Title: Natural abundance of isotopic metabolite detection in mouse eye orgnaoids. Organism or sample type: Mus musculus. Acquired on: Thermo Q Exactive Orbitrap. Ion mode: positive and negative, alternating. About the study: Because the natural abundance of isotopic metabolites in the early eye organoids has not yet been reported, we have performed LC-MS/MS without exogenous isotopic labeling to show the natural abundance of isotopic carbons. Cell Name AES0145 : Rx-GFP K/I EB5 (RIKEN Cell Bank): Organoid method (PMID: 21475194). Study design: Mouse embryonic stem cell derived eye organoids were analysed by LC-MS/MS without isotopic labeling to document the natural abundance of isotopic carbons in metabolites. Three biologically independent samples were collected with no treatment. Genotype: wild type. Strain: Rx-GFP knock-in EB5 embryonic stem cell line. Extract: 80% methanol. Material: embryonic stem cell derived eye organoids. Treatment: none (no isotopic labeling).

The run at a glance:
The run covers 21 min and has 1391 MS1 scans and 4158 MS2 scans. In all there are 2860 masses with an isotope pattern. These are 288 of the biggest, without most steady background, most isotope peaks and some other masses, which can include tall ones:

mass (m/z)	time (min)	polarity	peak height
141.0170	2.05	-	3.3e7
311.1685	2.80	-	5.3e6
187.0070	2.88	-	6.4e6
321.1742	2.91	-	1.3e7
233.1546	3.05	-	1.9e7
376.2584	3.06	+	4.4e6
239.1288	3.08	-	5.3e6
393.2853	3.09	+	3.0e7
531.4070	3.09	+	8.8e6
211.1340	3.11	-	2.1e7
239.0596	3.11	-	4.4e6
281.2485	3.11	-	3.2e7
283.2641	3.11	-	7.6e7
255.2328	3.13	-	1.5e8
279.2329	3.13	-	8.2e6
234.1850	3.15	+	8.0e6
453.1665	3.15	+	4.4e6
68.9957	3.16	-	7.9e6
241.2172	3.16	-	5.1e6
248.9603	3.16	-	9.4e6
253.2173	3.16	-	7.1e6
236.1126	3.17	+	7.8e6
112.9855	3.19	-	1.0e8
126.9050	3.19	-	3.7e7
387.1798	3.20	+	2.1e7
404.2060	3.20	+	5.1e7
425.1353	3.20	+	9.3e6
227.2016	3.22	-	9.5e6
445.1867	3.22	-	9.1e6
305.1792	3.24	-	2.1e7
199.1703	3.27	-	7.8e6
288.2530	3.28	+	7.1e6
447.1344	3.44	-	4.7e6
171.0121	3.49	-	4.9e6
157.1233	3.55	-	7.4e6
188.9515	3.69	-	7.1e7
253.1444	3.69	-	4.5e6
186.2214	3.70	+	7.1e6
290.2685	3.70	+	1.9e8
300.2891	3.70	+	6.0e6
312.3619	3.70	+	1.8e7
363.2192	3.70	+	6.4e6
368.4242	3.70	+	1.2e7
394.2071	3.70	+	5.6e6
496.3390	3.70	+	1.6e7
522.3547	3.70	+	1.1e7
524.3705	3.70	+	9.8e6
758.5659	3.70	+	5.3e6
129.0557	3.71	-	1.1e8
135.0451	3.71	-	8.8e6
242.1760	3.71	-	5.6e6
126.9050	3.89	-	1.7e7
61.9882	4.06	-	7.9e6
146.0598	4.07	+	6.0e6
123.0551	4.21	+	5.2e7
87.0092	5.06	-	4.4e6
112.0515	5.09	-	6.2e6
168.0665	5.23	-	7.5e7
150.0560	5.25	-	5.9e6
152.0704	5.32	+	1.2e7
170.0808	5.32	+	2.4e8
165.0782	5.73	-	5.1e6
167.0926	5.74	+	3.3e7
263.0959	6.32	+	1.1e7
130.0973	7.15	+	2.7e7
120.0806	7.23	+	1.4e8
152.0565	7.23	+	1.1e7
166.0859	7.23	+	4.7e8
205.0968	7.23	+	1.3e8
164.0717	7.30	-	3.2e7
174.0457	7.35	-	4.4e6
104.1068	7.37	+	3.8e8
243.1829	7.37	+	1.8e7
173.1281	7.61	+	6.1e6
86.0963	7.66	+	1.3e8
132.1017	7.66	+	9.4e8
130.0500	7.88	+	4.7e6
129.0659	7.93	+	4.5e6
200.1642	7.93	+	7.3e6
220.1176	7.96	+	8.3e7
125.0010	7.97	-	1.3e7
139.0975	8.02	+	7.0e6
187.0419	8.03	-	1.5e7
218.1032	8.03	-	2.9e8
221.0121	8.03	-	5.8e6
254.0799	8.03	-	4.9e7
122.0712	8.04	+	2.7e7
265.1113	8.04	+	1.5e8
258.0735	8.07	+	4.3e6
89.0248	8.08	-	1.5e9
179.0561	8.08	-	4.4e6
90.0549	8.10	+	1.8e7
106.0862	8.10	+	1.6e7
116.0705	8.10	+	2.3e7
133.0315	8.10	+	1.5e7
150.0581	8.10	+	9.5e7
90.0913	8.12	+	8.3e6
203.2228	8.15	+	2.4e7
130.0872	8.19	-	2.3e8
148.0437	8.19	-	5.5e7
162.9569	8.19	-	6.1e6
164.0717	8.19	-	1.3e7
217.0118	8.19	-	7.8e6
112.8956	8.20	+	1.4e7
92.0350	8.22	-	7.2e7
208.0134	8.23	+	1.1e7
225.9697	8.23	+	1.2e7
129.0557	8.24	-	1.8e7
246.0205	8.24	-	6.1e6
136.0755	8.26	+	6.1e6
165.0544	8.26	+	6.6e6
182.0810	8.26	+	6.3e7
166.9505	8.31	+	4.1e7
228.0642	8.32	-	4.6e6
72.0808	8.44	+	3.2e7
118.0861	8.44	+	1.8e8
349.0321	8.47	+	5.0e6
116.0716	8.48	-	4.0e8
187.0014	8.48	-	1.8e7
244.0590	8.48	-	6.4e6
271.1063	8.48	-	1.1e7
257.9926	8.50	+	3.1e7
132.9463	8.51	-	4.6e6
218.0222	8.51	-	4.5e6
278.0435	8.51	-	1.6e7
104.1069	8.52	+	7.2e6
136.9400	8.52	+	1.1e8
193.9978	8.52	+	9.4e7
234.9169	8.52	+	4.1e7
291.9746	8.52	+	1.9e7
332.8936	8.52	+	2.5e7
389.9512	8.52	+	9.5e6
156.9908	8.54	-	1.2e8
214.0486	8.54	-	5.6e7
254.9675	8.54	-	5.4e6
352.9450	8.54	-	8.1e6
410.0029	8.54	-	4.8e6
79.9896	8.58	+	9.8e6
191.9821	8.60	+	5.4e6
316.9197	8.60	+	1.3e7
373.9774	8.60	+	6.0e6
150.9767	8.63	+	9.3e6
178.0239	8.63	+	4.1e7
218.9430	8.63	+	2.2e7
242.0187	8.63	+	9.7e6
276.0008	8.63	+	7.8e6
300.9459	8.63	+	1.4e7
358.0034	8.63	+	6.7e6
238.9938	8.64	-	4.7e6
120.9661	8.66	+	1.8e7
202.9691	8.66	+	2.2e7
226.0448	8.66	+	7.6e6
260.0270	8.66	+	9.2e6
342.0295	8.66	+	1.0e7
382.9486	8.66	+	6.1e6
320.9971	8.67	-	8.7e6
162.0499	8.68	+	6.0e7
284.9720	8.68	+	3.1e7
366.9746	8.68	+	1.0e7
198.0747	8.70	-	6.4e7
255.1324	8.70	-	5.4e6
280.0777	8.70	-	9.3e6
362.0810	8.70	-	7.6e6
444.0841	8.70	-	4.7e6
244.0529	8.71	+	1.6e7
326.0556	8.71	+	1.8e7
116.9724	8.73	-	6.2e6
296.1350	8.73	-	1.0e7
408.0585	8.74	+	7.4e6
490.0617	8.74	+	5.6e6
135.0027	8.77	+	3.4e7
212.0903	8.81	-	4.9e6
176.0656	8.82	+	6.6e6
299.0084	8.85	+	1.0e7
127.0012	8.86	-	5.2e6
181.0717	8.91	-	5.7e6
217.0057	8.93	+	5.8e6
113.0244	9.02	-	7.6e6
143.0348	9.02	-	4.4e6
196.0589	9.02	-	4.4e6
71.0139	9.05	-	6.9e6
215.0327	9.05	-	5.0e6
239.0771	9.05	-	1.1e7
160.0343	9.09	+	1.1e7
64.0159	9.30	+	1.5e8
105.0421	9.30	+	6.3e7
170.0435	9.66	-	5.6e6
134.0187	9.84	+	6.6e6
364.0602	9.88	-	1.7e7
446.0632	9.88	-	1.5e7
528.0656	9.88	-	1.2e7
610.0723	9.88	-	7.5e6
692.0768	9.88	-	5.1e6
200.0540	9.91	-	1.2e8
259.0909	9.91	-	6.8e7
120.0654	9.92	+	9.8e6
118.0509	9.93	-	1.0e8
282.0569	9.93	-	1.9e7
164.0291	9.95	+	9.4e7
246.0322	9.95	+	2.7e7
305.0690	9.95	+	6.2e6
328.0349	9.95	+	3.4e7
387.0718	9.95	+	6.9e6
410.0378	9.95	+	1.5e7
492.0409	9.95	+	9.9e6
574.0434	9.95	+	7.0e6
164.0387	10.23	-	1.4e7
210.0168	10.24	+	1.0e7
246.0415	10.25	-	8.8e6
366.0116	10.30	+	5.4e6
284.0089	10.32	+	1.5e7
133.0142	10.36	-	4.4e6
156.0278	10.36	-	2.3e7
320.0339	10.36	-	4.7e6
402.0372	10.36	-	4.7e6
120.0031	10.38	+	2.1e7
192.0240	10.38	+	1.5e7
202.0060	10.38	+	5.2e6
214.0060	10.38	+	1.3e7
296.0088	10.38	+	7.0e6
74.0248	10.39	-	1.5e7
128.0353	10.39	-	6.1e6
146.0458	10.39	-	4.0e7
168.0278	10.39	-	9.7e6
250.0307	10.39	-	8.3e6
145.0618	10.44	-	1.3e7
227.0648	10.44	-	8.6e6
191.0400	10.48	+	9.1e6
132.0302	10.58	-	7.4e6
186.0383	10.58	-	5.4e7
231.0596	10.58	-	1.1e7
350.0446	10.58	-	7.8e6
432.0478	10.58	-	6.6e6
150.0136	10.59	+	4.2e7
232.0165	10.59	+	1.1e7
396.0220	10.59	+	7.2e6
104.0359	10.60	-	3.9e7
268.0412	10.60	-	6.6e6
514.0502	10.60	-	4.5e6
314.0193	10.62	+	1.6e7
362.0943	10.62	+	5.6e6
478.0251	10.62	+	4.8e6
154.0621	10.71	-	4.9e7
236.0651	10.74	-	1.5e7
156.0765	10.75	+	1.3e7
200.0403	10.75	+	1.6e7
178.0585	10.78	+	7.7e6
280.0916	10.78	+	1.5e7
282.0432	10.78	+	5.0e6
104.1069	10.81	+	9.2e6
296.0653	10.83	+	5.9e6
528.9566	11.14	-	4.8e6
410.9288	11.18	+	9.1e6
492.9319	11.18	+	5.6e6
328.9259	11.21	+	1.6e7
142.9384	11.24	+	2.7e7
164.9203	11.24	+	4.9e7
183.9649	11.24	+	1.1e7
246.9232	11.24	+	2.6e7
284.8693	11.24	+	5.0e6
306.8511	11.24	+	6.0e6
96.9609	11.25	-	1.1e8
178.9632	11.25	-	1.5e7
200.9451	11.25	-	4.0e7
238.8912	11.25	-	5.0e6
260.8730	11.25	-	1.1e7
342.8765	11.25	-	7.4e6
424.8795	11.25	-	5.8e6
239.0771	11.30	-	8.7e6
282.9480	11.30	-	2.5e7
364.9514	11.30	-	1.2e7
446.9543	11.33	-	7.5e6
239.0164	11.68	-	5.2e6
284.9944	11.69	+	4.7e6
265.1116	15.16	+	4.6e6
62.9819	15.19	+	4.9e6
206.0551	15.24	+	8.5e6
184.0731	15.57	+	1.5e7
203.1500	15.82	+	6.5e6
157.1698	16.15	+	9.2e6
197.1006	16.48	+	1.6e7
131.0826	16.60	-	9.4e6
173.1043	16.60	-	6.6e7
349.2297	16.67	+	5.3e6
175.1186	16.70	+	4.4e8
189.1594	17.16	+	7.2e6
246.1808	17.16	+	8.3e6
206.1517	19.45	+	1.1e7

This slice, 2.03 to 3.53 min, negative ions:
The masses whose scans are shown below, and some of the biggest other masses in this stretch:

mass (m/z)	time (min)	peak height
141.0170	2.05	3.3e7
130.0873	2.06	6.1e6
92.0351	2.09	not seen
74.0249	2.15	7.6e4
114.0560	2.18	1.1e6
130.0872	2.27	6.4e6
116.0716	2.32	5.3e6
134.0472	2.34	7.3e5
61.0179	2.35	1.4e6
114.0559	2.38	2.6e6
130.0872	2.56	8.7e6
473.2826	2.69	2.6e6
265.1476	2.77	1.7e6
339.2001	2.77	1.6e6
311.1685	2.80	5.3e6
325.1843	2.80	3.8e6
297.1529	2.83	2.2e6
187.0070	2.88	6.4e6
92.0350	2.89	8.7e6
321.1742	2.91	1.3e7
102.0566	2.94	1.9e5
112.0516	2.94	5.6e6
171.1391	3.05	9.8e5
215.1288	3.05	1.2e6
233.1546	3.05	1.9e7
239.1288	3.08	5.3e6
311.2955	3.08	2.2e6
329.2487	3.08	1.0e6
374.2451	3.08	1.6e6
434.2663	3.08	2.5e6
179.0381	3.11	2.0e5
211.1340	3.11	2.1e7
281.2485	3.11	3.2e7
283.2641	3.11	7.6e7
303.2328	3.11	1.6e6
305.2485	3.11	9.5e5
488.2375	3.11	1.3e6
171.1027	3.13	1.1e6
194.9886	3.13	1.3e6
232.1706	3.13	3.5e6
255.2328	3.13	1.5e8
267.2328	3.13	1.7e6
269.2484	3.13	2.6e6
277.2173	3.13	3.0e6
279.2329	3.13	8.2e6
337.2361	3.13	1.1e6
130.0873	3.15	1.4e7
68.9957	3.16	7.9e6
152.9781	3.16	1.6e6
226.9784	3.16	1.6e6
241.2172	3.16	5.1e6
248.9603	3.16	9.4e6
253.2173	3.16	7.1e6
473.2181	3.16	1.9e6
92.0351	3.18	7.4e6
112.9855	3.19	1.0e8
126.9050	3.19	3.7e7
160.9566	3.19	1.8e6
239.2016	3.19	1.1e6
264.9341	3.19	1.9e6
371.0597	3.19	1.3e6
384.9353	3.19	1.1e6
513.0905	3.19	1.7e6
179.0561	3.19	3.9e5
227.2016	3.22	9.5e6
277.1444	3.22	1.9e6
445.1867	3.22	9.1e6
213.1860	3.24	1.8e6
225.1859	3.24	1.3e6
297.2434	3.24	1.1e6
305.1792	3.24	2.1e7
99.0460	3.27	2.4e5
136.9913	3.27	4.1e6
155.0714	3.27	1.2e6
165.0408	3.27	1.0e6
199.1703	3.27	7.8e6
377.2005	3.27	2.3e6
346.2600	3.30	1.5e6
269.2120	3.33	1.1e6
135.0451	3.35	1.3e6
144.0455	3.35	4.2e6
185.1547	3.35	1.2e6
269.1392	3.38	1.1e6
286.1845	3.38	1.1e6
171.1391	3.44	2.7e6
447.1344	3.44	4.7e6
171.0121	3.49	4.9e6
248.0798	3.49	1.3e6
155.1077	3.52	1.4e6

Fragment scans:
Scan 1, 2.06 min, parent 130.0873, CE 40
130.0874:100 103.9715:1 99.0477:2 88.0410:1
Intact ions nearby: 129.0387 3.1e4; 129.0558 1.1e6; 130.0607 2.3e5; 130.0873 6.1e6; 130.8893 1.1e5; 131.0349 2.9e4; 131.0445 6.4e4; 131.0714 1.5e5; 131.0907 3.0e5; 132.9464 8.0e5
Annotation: Best ion formula, uncertain: C6H12NO2-.

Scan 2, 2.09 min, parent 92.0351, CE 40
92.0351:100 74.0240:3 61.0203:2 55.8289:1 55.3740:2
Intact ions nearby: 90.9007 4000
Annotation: Best ion formula, uncertain: C2H6NO3-. Another ion of the same compound would help confirm this.

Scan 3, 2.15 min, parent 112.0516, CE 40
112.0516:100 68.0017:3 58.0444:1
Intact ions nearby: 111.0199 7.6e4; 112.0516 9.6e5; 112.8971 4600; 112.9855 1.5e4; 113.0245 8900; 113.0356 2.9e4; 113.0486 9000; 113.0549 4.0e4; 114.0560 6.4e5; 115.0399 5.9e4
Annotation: The ion is C4H6N3O-. This scan alone may not settle the call.
Peak assignments: 68.0017: C2N2O-•; 112.0516: C4H6N3O- precursor

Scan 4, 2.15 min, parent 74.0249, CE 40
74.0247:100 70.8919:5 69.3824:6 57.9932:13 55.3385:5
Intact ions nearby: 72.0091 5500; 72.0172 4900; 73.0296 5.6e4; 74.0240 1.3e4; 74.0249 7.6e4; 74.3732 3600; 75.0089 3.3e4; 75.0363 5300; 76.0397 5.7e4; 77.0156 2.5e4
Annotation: [M-H]- of C2H5NO2; best candidate, uncertain: Acetohydroxamic acid, CC(=O)NO.

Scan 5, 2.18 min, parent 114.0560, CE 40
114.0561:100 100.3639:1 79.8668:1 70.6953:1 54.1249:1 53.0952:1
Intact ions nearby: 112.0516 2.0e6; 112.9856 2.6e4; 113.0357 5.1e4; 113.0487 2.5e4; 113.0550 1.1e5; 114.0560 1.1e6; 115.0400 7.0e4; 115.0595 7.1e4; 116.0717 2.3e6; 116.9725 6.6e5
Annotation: The ion is C5H8NO2-. This scan alone may not settle the call.

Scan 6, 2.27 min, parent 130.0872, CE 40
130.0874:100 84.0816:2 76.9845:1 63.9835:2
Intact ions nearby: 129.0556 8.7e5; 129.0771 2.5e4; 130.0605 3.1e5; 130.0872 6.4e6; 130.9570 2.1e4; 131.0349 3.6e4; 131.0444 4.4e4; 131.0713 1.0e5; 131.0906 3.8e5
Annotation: The ion is C6H12NO2-.

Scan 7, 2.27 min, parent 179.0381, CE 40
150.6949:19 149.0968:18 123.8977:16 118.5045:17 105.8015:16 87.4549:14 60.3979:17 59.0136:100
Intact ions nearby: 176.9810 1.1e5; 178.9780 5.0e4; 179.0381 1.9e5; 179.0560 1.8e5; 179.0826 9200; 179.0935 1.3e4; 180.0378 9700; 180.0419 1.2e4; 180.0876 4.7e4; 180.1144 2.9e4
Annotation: C6H11O4S-; most likely C6H12O4S as [M-H]-. No structure assigned. Some main peaks are unassigned, so the spectrum may be mixed. The spectrum may be mixed.

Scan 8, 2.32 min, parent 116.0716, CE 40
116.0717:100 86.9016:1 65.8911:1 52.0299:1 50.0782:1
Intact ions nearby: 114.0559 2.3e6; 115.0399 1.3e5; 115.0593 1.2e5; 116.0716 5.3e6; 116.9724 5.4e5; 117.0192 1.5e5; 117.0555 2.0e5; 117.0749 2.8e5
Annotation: The ion is C5H10NO2-.

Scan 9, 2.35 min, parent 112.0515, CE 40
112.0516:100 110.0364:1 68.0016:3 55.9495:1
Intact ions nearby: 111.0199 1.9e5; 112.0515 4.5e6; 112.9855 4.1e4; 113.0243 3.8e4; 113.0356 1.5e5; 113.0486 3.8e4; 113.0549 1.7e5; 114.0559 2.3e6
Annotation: The ion is C4H6N3O-.
Peak assignments: 68.0016: C2N2O-•; 112.0516: C4H6N3O- precursor

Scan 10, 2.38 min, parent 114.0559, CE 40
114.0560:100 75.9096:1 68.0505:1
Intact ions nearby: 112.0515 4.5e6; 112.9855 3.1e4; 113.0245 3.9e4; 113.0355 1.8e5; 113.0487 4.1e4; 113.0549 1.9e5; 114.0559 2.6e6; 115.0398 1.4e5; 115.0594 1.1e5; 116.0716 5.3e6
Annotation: The ion is C5H8NO2-. This scan alone may not settle the call.
Peak assignments: 68.0505: C4H6N- (CH2O2 lost); 114.0560: C5H8NO2- precursor

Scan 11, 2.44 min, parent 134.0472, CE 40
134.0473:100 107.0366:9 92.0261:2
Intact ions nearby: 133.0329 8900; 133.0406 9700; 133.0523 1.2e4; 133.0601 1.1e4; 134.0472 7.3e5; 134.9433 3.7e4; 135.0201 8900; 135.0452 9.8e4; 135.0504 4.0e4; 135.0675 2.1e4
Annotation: The ion is C5H4N5-.
Peak assignments: 92.0261: C4H2N3- (CH2N2 lost); 107.0366: C4H3N4- (HCN lost); 134.0473: C5H4N5- precursor

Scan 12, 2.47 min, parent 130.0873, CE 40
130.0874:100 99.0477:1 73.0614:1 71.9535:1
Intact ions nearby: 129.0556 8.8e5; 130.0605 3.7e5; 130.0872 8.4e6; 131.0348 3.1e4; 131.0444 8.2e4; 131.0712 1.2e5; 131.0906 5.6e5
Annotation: The ion is C6H12NO2-.

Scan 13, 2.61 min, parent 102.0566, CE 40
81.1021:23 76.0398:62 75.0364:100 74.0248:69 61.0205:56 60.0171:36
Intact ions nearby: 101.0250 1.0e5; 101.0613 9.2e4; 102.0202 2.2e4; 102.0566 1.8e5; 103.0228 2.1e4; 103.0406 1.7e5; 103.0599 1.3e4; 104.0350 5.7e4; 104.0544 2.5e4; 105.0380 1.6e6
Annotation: Mass differences fit C2H4 to 74.0248. By mass alone: 76.0398 C2H6NO2-, 74.0248 C2H4NO2-. Commonly read as 74.0248 (glycinate), though other structures fit.

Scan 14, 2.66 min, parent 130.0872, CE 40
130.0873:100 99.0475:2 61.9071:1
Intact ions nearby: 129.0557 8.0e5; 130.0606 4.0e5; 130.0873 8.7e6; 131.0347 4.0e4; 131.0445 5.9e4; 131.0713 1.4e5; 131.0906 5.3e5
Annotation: Best ion formula, uncertain: C6H12NO2-. This scan alone may not settle the call.

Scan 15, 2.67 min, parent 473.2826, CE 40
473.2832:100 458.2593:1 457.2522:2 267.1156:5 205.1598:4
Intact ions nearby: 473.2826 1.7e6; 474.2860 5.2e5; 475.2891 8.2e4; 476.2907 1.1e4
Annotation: The ion is C28H42O4P-.
Peak assignments: 205.1598: C14H21O-; 267.1156: C14H20O3P-; 457.2522: C27H38O4P- (CH4 lost); 458.2593: C27H39O4P-•; 473.2832: C28H42O4P- precursor

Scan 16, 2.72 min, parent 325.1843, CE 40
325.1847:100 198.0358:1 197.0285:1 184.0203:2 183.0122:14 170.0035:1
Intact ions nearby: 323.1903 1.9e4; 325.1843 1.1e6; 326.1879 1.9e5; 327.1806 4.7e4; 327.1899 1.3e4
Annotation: Tentatively 4-dodecan-6-ylbenzenesulfonic acid, CCCCCCC(CCCCC)c1ccc(S(=O)(=O)O)cc1 or a related isomer (C18H30O3S, [M-H]-).
Peak assignments: 183.0122: C8H7O3S- (C10H22 lost); 184.0203: C8H8O3S-•; 197.0285: C9H9O3S- (C9H20 lost); 325.1847: C18H29O3S- precursor

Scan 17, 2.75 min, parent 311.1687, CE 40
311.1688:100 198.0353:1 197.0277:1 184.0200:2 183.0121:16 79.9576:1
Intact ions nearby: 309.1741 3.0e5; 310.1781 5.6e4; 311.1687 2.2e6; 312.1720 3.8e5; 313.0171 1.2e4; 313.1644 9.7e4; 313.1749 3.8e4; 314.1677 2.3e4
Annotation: C17H27O3S-; most likely C17H28O3S as [M-H]-. No structure assigned.
Candidates for C17H28O3S [M-H]-, with the chance of each: 4-undecan-3-ylbenzenesulfonic acid, CCCCCCCCC(CC)c1ccc(S(=O)(=O)O)cc1 0.13; 4-undecan-6-ylbenzenesulfonic acid, CCCCCC(CCCCC)c1ccc(S(=O)(=O)O)cc1 0.11; C11-LAS, CCCCCCC(CCCC)c1ccc(S(=O)(=O)O)cc1 0.07; 4-undecan-2-ylbenzenesulfonic acid, CCCCCCCCCC(C)c1ccc(S(=O)(=O)O)cc1 0.07; not listed 0.62
Peak assignments: 183.0121: C8H7O3S- (C9H20 lost); 184.0200: C8H8O3S-•; 311.1688: C17H27O3S- precursor

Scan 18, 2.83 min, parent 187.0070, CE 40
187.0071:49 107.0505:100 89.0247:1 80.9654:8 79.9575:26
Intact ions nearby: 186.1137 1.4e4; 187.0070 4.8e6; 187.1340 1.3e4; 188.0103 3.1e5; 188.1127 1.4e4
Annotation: [M-H]- of C7H8O4S, probably p-Cresol sulfate, Cc1ccc(OS(=O)(=O)O)cc1.
Candidates for C7H8O4S [M-H]-, with the chance of each: p-Cresol sulfate, Cc1ccc(OS(=O)(=O)O)cc1 0.74; o-cresol sulfate, Cc1ccccc1OS(=O)(=O)O 0.05; not listed 0.21
Peak assignments: 80.9654: HO3S- (C7H6O lost); 107.0505: C7H7O- (piece *Oc1ccc(C)cc1); 187.0071: C7H7O4S- precursor

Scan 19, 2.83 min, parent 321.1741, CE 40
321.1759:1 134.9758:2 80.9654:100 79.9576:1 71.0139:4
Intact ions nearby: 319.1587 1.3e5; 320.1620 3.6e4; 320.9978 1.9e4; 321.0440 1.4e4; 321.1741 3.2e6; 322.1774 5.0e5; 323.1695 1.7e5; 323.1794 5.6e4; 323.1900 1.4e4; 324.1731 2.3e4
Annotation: C15H29O5S-; most likely C15H30O5S as [M-H]-. No structure assigned.
Candidates for C15H30O5S [M-H]-, with the chance of each: 3-dodecoxy-3-oxopropane-1-sulfonic acid, CCCCCCCCCCCCOC(=O)CCS(=O)(=O)O 0.48; not listed 0.52
Peak assignments: 71.0139: C3H3O2-; 80.9654: HO3S-; 321.1759: C15H29O5S- precursor

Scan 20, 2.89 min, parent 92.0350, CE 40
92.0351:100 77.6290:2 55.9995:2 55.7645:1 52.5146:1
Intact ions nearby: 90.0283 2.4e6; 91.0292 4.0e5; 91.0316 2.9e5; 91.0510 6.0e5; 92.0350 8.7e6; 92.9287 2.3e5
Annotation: Best ion formula, uncertain: C2H6NO3-. This scan alone may not settle the call.

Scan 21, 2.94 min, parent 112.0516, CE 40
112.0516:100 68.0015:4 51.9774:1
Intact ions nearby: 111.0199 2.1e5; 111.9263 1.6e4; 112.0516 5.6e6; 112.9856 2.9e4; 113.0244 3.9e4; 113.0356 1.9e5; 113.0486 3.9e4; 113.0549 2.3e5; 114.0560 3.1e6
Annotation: The ion is C4H6N3O-. This scan alone may not settle the call.
Peak assignments: 68.0015: C2N2O-•; 112.0516: C4H6N3O- precursor

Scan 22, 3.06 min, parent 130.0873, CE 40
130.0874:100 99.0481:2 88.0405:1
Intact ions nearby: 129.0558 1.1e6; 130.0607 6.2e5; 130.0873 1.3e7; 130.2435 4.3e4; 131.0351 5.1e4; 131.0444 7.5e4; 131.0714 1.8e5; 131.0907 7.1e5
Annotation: The ion is C6H12NO2-.

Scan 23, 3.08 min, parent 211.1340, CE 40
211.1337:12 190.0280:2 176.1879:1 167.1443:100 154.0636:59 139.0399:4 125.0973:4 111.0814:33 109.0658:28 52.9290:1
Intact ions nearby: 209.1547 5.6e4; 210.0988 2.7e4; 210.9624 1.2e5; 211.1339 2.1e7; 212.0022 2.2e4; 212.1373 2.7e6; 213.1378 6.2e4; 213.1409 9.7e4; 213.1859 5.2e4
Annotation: C12H19O3-; most likely C12H20O3 as [M-H]-. No structure assigned.
Candidates for C12H20O3 [M-H]-, with the chance of each: 2-tert-butyl-5,5-dimethyl-4-oxohex-2-enoic acid, CC(C)(C)C(=O)C=C(C(=O)O)C(C)(C)C 0.06; 3,3-bis(2-methylpropyl)oxolane-2,5-dione, CC(C)CC1(CC(C)C)CC(=O)OC1=O 0.06; 3,5-ditert-butyl-5-hydroxyfuran-2-one, CC(C)(C)C1=CC(O)(C(C)(C)C)OC1=O 0.06; 3,4-ditert-butyloxolane-2,5-dione, CC(C)(C)C1C(=O)OC(=O)C1C(C)(C)C 0.03; not listed 0.79
Peak assignments: 109.0658: C7H9O- (C5H10O2 lost); 111.0814: C7H11O- (C5H8O2 lost); 125.0973: C8H13O- (C4H6O2 lost); 139.0399: C7H7O3- (C5H12 lost); 154.0636: C8H10O3-•; 167.1443: C11H19O- (CO2 lost); 211.1337: C12H19O3- precursor

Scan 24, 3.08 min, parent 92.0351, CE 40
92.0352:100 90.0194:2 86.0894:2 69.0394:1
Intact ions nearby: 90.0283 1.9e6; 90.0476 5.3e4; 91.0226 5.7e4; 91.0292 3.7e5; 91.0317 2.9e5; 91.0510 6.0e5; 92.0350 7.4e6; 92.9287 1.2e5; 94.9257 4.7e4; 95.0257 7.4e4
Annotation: Best ion formula, uncertain: C2H6NO3-.

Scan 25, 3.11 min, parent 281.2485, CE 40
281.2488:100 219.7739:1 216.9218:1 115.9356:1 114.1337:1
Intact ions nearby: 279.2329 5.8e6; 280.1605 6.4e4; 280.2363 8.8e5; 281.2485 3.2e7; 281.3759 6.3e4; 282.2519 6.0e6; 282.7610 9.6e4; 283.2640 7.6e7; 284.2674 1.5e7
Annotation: The ion is C18H33O2-.

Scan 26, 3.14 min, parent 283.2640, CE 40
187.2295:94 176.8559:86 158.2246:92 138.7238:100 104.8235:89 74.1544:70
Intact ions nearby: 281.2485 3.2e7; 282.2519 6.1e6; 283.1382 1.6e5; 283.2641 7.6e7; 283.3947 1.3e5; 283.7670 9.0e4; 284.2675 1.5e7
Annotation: Best ion formula, uncertain: C18H35O2-. This scan alone may not settle the call. Some main peaks are unassigned, so the spectrum may be mixed.

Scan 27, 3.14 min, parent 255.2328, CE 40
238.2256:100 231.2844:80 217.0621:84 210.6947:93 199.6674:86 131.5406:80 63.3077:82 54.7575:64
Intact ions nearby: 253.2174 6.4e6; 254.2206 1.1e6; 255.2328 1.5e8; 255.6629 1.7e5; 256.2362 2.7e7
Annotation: The ion is C16H31O2-. Some main peaks are unassigned, so the spectrum may be mixed.

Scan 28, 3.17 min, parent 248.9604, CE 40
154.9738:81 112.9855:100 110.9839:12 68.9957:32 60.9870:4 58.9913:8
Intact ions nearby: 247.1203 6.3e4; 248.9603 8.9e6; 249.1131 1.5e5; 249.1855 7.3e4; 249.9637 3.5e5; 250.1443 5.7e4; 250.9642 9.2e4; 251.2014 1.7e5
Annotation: Reads as inorganic or metal-containing ion.

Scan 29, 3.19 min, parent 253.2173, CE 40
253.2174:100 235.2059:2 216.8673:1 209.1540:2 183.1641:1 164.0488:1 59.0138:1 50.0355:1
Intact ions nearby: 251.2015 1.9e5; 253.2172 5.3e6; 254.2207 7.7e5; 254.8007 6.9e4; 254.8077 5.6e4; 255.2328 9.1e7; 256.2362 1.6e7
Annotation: The ion is C16H29O2-.
Peak assignments: 59.0138: C2H3O2- (C14H26 lost); 209.1540: C13H21O2- (C3H8 lost); 235.2059: C16H27O- (H2O lost); 253.2174: C16H29O2- precursor

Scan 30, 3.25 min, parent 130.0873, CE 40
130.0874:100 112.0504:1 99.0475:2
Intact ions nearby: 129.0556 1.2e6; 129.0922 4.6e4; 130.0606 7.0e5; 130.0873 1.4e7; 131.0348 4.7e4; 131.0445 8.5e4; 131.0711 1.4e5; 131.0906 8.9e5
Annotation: Best ion formula, uncertain: C6H12NO2-.

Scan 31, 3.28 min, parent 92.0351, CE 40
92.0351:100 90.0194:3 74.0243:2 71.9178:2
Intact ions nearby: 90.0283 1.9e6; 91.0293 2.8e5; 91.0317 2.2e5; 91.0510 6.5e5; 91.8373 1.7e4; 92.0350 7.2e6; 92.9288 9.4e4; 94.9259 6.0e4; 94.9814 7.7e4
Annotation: Best ion formula, uncertain: C2H6NO3-.

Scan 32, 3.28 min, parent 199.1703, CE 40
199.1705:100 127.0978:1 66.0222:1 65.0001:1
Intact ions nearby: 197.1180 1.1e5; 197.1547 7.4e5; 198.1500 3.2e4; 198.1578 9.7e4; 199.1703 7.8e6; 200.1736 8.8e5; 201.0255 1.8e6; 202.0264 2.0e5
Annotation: The ion is C12H23O2-.

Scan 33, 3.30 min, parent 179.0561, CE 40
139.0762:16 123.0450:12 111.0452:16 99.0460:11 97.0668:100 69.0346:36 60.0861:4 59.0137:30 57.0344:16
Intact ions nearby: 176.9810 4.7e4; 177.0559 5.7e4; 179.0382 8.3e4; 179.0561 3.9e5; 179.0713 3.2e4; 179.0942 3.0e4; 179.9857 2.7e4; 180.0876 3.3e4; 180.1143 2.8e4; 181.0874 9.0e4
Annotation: Best ion formula, uncertain: C6H11O6-.

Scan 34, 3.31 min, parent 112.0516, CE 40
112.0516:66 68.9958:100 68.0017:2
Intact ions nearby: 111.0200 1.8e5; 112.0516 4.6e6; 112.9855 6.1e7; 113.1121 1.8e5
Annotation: Best ion formula, uncertain: C4H6N3O-. Some main peaks are unassigned, so the spectrum may be mixed.

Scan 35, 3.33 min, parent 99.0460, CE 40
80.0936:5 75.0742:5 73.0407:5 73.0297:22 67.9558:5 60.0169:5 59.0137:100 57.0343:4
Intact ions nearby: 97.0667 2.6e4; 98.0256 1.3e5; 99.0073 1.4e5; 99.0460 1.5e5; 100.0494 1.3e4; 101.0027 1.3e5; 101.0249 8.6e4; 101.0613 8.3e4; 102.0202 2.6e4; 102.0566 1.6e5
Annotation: Best ion formula, uncertain: C5H7O2-. The spectrum may be mixed.
Peak assignments: 57.0343: C3H5O- (C2H2O lost); 59.0137: C2H3O2- (C3H4 lost); 73.0297: C3H5O2- (C2H2 lost)

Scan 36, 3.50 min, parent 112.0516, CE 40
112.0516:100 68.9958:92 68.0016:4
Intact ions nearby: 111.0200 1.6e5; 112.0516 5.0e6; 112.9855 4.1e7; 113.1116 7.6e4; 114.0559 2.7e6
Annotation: Best ion formula, uncertain: C4H6N3O-.

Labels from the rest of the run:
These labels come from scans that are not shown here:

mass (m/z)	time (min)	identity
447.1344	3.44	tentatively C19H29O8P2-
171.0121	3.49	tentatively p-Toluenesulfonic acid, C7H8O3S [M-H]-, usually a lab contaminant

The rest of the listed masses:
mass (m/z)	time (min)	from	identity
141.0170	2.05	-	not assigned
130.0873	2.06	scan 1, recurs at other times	tentatively C6H12NO2- (perhaps background, or a peak's tail)
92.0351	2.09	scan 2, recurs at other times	tentatively C2H6NO3- (not in the survey scan, so doubtful) (perhaps background, or a peak's tail)
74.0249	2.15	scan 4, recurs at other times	tentatively Acetohydroxamic acid, C2H5NO2 [M-H]- (perhaps background, or a peak's tail)
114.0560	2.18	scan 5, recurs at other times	probably C5H8NO2- (perhaps background, or a peak's tail)
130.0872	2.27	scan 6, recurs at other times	probably C6H12NO2- (perhaps background, or a peak's tail)
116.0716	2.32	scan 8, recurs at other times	probably C5H10NO2- (perhaps background, or a peak's tail)
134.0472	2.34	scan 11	C5H4N5-
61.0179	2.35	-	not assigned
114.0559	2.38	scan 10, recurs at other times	probably C5H8NO2- (perhaps background, or a peak's tail)
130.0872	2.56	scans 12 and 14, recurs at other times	probably C6H12NO2- (perhaps background, or a peak's tail)
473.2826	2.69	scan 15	C28H42O4P-
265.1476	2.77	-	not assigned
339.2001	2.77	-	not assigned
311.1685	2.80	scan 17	probably C17H28O3S [M-H]-
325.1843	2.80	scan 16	tentatively 4-dodecan-6-ylbenzenesulfonic acid or an isomer, C18H30O3S [M-H]-, usually a lab contaminant
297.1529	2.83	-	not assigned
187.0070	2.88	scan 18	likely p-Cresol sulfate, C7H8O4S [M-H]-
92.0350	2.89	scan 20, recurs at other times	tentatively C2H6NO3- (perhaps background, or a peak's tail)
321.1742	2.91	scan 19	probably C15H30O5S [M-H]-
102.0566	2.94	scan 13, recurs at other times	not assigned (perhaps background, or a peak's tail)
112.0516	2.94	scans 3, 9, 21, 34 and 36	probably C4H6N3O-
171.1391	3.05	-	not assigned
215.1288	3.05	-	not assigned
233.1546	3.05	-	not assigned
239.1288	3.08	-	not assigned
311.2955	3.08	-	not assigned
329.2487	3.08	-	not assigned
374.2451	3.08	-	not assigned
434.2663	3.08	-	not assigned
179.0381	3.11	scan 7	probably C6H12O4S [M-H]- (the spectrum may be mixed)
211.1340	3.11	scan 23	probably C12H20O3 [M-H]-
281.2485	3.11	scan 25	probably C18H33O2-
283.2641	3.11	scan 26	tentatively C18H35O2- (the spectrum may be mixed)
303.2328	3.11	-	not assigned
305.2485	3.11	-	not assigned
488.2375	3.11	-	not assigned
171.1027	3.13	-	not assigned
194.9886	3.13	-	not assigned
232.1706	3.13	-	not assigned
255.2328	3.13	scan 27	probably C16H31O2- (the spectrum may be mixed)
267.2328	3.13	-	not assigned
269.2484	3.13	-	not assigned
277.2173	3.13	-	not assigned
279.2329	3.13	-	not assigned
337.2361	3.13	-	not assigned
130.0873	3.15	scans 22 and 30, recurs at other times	probably C6H12NO2- (perhaps background, or a peak's tail)
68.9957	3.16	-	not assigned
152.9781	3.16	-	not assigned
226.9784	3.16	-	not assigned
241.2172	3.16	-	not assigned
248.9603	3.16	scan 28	probably an inorganic or metal-containing ion
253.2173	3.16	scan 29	C16H29O2-
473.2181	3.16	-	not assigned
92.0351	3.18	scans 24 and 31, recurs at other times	tentatively C2H6NO3- (perhaps background, or a peak's tail)
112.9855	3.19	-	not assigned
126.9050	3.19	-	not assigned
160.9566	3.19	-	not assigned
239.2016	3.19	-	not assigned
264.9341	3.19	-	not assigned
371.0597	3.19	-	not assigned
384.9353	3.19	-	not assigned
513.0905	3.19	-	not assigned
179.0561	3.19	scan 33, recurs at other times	tentatively C6H11O6- (perhaps background, or a peak's tail)
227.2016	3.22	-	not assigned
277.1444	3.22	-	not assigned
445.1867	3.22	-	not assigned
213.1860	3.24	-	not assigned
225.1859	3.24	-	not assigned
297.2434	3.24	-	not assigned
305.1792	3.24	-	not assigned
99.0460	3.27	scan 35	tentatively C5H7O2- (the spectrum may be mixed)
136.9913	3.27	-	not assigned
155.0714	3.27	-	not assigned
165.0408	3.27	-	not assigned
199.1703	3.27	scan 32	probably C12H23O2-
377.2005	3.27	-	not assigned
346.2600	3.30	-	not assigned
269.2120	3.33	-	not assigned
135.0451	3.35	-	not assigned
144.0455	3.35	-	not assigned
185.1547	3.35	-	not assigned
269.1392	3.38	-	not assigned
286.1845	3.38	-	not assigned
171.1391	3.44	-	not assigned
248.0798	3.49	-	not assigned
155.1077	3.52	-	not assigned